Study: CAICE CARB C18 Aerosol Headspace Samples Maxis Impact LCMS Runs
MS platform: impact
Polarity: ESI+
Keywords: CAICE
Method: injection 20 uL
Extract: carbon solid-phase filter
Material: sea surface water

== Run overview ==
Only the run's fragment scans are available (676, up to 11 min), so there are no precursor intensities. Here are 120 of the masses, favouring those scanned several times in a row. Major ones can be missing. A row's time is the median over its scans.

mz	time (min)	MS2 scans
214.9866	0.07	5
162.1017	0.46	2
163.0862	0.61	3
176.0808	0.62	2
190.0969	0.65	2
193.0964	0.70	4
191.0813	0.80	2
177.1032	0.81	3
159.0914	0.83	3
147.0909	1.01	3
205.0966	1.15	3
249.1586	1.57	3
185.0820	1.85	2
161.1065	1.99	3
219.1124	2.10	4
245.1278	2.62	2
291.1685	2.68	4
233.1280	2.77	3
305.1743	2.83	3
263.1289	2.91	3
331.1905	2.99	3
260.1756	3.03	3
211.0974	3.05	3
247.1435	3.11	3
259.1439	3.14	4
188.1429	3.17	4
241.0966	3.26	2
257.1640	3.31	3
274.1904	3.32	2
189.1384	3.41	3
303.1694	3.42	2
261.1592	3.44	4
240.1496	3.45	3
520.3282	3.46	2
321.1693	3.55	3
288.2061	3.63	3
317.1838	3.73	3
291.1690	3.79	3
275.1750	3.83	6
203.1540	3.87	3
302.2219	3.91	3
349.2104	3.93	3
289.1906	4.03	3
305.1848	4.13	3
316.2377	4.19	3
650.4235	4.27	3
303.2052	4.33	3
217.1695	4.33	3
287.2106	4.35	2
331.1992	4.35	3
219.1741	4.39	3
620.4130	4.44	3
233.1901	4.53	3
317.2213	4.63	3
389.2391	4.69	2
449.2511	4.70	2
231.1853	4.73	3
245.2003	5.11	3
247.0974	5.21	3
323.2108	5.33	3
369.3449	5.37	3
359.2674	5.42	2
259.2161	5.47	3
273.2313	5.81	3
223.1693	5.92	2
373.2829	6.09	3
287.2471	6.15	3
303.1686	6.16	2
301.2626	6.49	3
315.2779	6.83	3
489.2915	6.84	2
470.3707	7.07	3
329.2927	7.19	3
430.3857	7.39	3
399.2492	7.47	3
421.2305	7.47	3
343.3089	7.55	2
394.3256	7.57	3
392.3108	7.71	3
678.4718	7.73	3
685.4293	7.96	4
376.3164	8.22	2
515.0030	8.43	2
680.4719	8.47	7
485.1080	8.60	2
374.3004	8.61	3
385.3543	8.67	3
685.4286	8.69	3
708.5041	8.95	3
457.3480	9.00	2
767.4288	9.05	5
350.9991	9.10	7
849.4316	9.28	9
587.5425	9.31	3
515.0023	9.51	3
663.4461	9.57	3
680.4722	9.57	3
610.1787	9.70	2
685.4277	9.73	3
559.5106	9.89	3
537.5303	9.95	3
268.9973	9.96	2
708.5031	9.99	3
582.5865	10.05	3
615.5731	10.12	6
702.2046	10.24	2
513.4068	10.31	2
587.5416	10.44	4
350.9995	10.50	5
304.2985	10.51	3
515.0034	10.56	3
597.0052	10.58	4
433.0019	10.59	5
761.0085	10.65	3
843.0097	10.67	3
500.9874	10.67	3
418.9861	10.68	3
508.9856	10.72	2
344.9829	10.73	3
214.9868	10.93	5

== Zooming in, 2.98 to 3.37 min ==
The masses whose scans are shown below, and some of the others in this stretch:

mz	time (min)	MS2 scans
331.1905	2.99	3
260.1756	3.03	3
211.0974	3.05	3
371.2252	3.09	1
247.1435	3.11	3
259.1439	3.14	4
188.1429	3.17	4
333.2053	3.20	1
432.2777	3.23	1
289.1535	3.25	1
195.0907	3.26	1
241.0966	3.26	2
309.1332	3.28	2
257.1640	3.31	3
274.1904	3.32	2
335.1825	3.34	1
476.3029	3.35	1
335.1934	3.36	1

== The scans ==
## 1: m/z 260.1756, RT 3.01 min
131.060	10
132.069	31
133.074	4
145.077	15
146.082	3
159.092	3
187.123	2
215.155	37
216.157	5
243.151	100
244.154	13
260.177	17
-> Likely formula C15H21N3O ([M+H]+, ion C15H22N3O+). (p = 0.99).
Peak formulas, by exact mass: 260.177 C15H22N3O+ (precursor); 243.151 C15H19N2O+ loss of NH3; 215.155 C14H19N2+ loss of CH3NO; 145.077 C9H9N2+; 131.060 C8H7N2+
Chance of each structure for C15H21N3O [M+H]+: NC(=O)CCCCCCCc1nc2ccccc2[nH]1 (in silico) (18%); none of these (82%)

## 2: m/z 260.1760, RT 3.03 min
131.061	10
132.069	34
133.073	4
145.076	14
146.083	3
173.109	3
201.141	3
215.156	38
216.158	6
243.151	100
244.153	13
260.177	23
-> Likely formula C15H21N3O ([M+H]+, ion C15H22N3O+). (p = 0.99).
Peak formulas, by exact mass: 260.177 C15H22N3O+ (precursor); 243.151 C15H19N2O+ loss of NH3; 215.156 C14H19N2+ loss of CH3NO; 145.076 C9H9N2+; 131.061 C8H7N2+
Chance of each structure for C15H21N3O [M+H]+: NC(=O)CCCCCCCc1nc2ccccc2[nH]1 (in silico) (18%); none of these (82%)

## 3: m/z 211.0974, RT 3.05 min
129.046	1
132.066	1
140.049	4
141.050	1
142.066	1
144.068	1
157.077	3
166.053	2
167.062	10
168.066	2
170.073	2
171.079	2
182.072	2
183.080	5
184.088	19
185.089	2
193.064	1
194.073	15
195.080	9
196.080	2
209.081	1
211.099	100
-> Tentatively 2,3-Phenazinediamine, Nc1cc2nc3ccccc3nc2cc1N or a related isomer (C12H10N4, [M+H]+). (p = 0.56). Likely class: Diazanaphthalenes.
Peak formulas, by exact mass: 211.099 C12H11N4+ (precursor); 194.073 C12H8N3+ loss of NH3; 184.088 C11H10N3+ loss of HCN; 182.072 C11H8N3+ loss of CH3N; 170.073 C10H8N3+ loss of C2H3N; 167.062 C11H7N2+ loss of CH4N2; 157.077 C10H9N2+ loss of C2H2N2; 142.066 C10H8N+ loss of C2H3N3; 140.049 C10H6N+ loss of C2H5N3; 129.046 C8H5N2+ loss of C4H6N2
Chance of each structure for C12H10N4 [M+H]+: 2,3-Phenazinediamine, Nc1cc2nc3ccccc3nc2cc1N (47%); phenazine-2,8-diamine, Nc1ccc2nc3ccc(N)cc3nc2c1 (5%); phenazine-2,7-diamine, Nc1ccc2nc3cc(N)ccc3nc2c1 (5%); phenazine-1,3-diamine, Nc1cc(N)c2nc3ccccc3nc2c1 (3%); none of these (40%)

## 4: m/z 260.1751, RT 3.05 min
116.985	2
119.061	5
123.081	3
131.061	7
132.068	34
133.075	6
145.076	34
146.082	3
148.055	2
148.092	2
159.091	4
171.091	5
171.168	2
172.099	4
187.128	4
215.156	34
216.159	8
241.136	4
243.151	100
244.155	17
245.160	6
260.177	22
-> Likely formula C15H21N3O ([M+H]+, ion C15H22N3O+). (p = 0.98).
Peak formulas, by exact mass: 260.177 C15H22N3O+ (precursor); 243.151 C15H19N2O+ loss of NH3; 215.156 C14H19N2+ loss of CH3NO; 171.091 C11H11N2+ loss of C4H11NO; 145.076 C9H9N2+; 131.061 C8H7N2+; 119.061 C7H7N2+
Chance of each structure for C15H21N3O [M+H]+: NC(=O)CCCCCCCc1nc2ccccc2[nH]1 (in silico) (18%); none of these (82%)

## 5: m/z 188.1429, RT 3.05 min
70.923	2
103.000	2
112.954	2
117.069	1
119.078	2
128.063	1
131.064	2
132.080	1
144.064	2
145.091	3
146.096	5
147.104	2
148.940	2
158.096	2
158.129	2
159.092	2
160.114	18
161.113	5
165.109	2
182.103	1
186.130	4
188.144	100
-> Likely formula C13H17N ([M+H]+, ion C13H18N+). This scan alone may not settle the call. (p = 0.82).
Peak formulas, by exact mass: 188.144 C13H18N+ (precursor); 160.114 C11H14N+ loss of C2H4; 158.096 C11H12N+ loss of C2H6; 146.096 C10H12N+ loss of C3H6; 132.080 C9H10N+ loss of C4H8; 117.069 C9H9+ loss of C4H9N
Chance of each structure for C13H17N [M+H]+: 1,2,3,4,5,6,7,8-octahydroacridine, c1c2c(nc3c1CCCC3)CCCC2 (29%); 2-(cyclohexen-1-yl)-6-methylaniline, Cc1cccc(C2=CCCCC2)c1N (4%); C1=CCCc2cccnc2CCCC1 (in silico) (4%); 7-methyl-1-azatricyclo[7.3.1.05,13]trideca-5,7,9(13)-triene, Cc1cc2c3c(c1)CCCN3CCC2 (3%); none of these (60%)

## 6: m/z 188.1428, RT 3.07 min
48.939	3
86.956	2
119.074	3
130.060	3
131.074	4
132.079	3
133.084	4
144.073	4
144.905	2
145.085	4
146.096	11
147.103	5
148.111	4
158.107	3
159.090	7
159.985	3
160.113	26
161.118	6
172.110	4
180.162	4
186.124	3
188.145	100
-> Likely formula C13H17N ([M+H]+, ion C13H18N+). (p = 0.88).
Peak formulas, by exact mass: 188.145 C13H18N+ (precursor); 160.113 C11H14N+ loss of C2H4; 148.111 C10H14N+ loss of C3H4; 146.096 C10H12N+ loss of C3H6; 132.079 C9H10N+ loss of C4H8
Chance of each structure for C13H17N [M+H]+: 1,2,3,4,5,6,7,8-octahydroacridine, c1c2c(nc3c1CCCC3)CCCC2 (35%); 2-(cyclohexen-1-yl)-6-methylaniline, Cc1cccc(C2=CCCCC2)c1N (5%); C1=CCCc2cccnc2CCCC1 (in silico) (4%); 7-methyl-1-azatricyclo[7.3.1.05,13]trideca-5,7,9(13)-triene, Cc1cc2c3c(c1)CCCN3CCC2 (4%); none of these (52%)

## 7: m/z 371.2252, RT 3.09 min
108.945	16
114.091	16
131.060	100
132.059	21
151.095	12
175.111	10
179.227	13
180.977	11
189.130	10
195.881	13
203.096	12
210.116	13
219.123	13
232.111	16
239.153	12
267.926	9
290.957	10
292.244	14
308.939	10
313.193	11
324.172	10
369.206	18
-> Ion formula probably C16H35O9+. Another ion of the same compound would help confirm this. Much of the strong signal is not assigned to this ion.

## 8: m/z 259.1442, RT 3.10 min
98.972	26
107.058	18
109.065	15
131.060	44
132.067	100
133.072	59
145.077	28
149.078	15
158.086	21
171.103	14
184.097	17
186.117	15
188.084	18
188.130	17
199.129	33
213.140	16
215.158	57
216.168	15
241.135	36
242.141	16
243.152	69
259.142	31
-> Ion formula probably C15H19N2O2+.

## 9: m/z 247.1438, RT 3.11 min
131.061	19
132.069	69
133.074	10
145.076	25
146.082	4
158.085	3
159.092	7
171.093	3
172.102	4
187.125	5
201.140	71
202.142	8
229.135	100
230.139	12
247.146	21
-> Ion formula C14H19N2O2+; adduct and structure open. (p = 1.00). Likely class: Benzimidazoles.
Peak formulas, by exact mass: 247.146 C14H19N2O2+ (precursor); 229.135 C14H17N2O+ loss of H2O; 201.140 C13H17N2+ loss of CH2O2; 187.125 C12H15N2+ loss of C2H4O2; 159.092 C10H11N2+ loss of C4H8O2; 145.076 C9H9N2+; 131.061 C8H7N2+

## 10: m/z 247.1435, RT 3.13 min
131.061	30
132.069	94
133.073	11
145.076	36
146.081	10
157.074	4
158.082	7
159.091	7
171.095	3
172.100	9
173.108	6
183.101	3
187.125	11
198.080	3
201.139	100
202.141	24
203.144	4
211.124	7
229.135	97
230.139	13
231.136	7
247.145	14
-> Ion formula C14H19N2O2+; adduct and structure open. (p = 1.00). Likely class: Benzimidazoles.
Peak formulas, by exact mass: 247.145 C14H19N2O2+ (precursor); 229.135 C14H17N2O+ loss of H2O; 211.124 C14H15N2+ loss of 2 H2O; 201.139 C13H17N2+ loss of CH2O2; 187.125 C12H15N2+ loss of C2H4O2; 173.108 C11H13N2+ loss of C3H6O2; 159.091 C10H11N2+ loss of C4H8O2; 145.076 C9H9N2+; 131.061 C8H7N2+

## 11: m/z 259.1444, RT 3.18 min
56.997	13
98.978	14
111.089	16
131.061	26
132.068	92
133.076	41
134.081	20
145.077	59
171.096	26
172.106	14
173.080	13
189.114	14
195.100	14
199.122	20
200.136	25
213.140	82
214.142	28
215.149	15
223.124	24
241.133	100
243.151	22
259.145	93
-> Likely formula C15H18N2O2 ([M+H]+, ion C15H19N2O2+). (p = 0.77).
Peak formulas, by exact mass: 259.145 C15H19N2O2+ (precursor); 241.133 C15H17N2O+ loss of H2O; 223.124 C15H15N2+ loss of 2 H2O; 213.140 C14H17N2+ loss of CH2O2; 199.122 C13H15N2+ loss of C2H4O2; 145.077 C9H9N2+; 133.076 C8H9N2+; 131.061 C8H7N2+; 56.997 C2HO2+

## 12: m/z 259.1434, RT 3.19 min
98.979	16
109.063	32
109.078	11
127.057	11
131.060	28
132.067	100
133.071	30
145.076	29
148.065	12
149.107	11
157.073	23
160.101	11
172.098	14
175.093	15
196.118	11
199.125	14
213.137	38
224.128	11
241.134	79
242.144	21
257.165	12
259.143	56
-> Likely formula C15H18N2O2 ([M+H]+, ion C15H19N2O2+). (p = 0.82).
Peak formulas, by exact mass: 259.143 C15H19N2O2+ (precursor); 241.134 C15H17N2O+ loss of H2O; 213.137 C14H17N2+ loss of CH2O2; 199.125 C13H15N2+ loss of C2H4O2; 149.107 C9H13N2+; 145.076 C9H9N2+; 131.060 C8H7N2+; 109.078 C6H9N2+

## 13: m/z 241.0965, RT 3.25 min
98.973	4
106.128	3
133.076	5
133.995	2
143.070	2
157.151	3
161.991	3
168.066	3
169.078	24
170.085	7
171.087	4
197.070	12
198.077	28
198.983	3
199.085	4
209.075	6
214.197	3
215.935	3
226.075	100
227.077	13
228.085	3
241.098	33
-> Likely formula C14H12N2O2 ([M+H]+, ion C14H13N2O2+). (p = 0.97).
Peak formulas, by exact mass: 241.098 C14H13N2O2+ (precursor); 197.070 C12H9N2O+ loss of C2H4O; 169.078 C11H9N2+ loss of C3H4O2; 133.076 C8H9N2+
Chance of each structure for C14H12N2O2 [M+H]+: 2-(1H-benzimidazol-2-yl)-6-methoxyphenol, COc1cccc(-c2nc3ccccc3[nH]2)c1O (22%); 4-(1H-benzimidazol-2-yl)-2-methoxyphenol, COc1cc(-c2nc3ccccc3[nH]2)ccc1O (12%); none of these (66%)

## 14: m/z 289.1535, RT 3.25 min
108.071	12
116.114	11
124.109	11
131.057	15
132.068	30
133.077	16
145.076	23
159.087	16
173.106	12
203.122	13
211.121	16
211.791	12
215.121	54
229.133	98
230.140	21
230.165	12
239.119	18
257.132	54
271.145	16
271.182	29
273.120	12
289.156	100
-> Ion formula probably C16H21N2O3+.

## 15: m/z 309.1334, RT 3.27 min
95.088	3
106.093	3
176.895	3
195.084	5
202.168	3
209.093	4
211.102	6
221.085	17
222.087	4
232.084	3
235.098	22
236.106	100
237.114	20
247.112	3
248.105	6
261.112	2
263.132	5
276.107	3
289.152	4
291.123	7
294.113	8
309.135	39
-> Likely metal adduct ion. (p = 0.65)

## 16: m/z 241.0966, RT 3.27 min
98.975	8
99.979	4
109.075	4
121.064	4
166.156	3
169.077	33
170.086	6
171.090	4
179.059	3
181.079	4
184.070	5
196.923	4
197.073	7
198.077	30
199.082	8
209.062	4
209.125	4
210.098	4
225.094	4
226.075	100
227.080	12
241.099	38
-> Likely formula C14H12N2O2 ([M+H]+, ion C14H13N2O2+). (p = 0.95).
Peak formulas, by exact mass: 241.099 C14H13N2O2+ (precursor); 197.073 C12H9N2O+ loss of C2H4O; 169.077 C11H9N2+ loss of C3H4O2; 121.064 C8H9O+
Chance of each structure for C14H12N2O2 [M+H]+: 2-(1H-benzimidazol-2-yl)-6-methoxyphenol, COc1cccc(-c2nc3ccccc3[nH]2)c1O (22%); 4-(1H-benzimidazol-2-yl)-2-methoxyphenol, COc1cc(-c2nc3ccccc3[nH]2)ccc1O (12%); none of these (66%)

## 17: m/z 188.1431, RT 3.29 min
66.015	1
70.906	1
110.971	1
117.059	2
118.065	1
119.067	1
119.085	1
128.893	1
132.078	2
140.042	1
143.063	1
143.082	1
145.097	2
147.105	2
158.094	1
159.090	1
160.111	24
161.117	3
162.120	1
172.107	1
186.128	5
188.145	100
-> Likely formula C13H17N ([M+H]+, ion C13H18N+). This scan alone may not settle the call. (p = 0.76).
Peak formulas, by exact mass: 188.145 C13H18N+ (precursor); 160.111 C11H14N+ loss of C2H4; 119.085 C9H11+ loss of C4H7N; 118.065 C8H8N+ loss of C5H10
Chance of each structure for C13H17N [M+H]+: 1,2,3,4,5,6,7,8-octahydroacridine, c1c2c(nc3c1CCCC3)CCCC2 (16%); 7-methyl-1-azatricyclo[7.3.1.05,13]trideca-5,7,9(13)-triene, Cc1cc2c3c(c1)CCCN3CCC2 (4%); 1,2,3,4,7,8,9,10-octahydrophenanthridine, c1nc2c(c3c1CCCC3)CCCC2 (3%); none of these (77%)

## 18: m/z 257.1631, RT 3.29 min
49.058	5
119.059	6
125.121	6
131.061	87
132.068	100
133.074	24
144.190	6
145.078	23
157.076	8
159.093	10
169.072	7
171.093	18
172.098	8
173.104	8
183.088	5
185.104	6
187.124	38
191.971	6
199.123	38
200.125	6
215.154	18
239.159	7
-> Likely formula C16H20N2O ([M+H]+, ion C16H21N2O+). (p = 0.96). Likely class: Benzimidazoles.
Peak formulas, by exact mass: 215.154 C14H19N2+ loss of C2H2O; 199.123 C13H15N2+ loss of C3H6O; 187.124 C12H15N2+ loss of C4H6O; 171.093 C11H11N2+ loss of C5H10O; 159.093 C10H11N2+ loss of C6H10O; 157.076 C10H9N2+; 131.061 C8H7N2+; 119.059 C7H7N2+

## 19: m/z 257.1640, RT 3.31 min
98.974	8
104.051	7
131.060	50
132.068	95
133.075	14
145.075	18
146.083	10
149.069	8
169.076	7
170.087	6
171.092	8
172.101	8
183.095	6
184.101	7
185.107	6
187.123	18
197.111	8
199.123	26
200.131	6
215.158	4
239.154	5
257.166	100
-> Ion formula C16H21N2O+; adduct and structure open. (p = 1.00). Likely class: Benzimidazoles.
Peak formulas, by exact mass: 257.166 C16H21N2O+ (precursor); 239.154 C16H19N2+ loss of H2O; 199.123 C13H15N2+ loss of C3H6O; 187.123 C12H15N2+ loss of C4H6O; 185.107 C12H13N2+ loss of C4H8O; 171.092 C11H11N2+ loss of C5H10O; 169.076 C11H9N2+ loss of C5H12O; 149.069 C8H9N2O+; 145.075 C9H9N2+; 133.075 C8H9N2+; 131.060 C8H7N2+; 104.051 C7H6N+

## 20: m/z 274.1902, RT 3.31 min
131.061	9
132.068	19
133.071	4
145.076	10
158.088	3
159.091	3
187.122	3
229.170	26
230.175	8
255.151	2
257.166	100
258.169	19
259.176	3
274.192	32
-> Elutes with scan 18, and the two masses fit one molecule, C16H20N2O, as [M+H]+ there and [M+NH4]+ here. That would make the ion C16H24N3O+.
Peak formulas, by exact mass: 274.192 C16H24N3O+ (precursor); 257.166 C16H21N2O+ loss of NH3; 229.170 C15H21N2+ loss of CH3NO; 145.076 C9H9N2+; 131.061 C8H7N2+
Chance of each structure for C16H23N3O [M+H]+: NC(=O)CCCCCCCCc1nc2ccccc2[nH]1 (in silico) (16%); none of these (84%)

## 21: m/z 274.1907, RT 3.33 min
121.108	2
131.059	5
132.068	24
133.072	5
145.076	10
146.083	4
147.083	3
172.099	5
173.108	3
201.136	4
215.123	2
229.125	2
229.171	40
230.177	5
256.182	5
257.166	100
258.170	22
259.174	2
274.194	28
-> Appears at about the same time as scan 18, and the two masses fit one molecule, C16H20N2O, as [M+H]+ there and [M+NH4]+ here. So this ion is probably C16H24N3O+.
Peak formulas, by exact mass: 274.194 C16H24N3O+ (precursor); 257.166 C16H21N2O+ loss of NH3; 256.182 C16H22N3+ loss of H2O; 229.171 C15H21N2+ loss of CH3NO; 145.076 C9H9N2+; 131.059 C8H7N2+
Chance of each structure for C16H23N3O [M+H]+: NC(=O)CCCCCCCCc1nc2ccccc2[nH]1 (in silico) (16%); none of these (84%)

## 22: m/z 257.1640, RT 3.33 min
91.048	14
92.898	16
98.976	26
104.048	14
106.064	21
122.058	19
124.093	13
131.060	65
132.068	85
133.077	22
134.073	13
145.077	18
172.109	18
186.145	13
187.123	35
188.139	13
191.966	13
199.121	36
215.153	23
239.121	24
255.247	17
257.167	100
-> Ion formula probably C16H21N2O+. (p = 0.58).
Peak formulas, by exact mass: 257.167 C16H21N2O+ (precursor); 215.153 C14H19N2+ loss of C2H2O; 199.121 C13H15N2+ loss of C3H6O; 187.123 C12H15N2+ loss of C4H6O; 145.077 C9H9N2+; 133.077 C8H9N2+; 131.060 C8H7N2+; 122.058 C7H8NO+; 106.064 C7H8N+; 104.048 C7H6N+

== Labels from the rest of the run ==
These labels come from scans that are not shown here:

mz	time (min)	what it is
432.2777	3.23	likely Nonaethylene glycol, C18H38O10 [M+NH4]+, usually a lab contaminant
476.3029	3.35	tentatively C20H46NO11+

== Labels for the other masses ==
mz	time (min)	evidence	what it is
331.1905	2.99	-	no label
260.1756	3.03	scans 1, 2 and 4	probably C15H21N3O [M+H]+
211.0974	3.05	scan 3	tentatively 2,3-Phenazinediamine or an isomer, C12H10N4 [M+H]+
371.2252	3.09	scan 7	tentatively C16H35O9+ (the spectrum may be mixed)
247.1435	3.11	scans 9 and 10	C14H19N2O2+
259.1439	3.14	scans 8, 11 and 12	probably C15H18N2O2 [M+H]+
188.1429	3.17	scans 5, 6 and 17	probably C13H17N [M+H]+
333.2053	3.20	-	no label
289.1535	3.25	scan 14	tentatively C16H21N2O3+
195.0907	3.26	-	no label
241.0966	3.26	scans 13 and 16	probably C14H12N2O2 [M+H]+
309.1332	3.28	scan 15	probably a metal adduct ion
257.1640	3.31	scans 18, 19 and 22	probably C16H20N2O [M+H]+
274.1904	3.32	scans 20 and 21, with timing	probably [M+NH4]+ of the molecule that gives 257.1640 (C16H20N2O)
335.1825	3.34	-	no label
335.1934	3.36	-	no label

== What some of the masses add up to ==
- At 3.31 min, 2 masses probably come from one molecule, C16H20N2O: 257.1640 [M+H]+ and 274.1904 [M+NH4]+.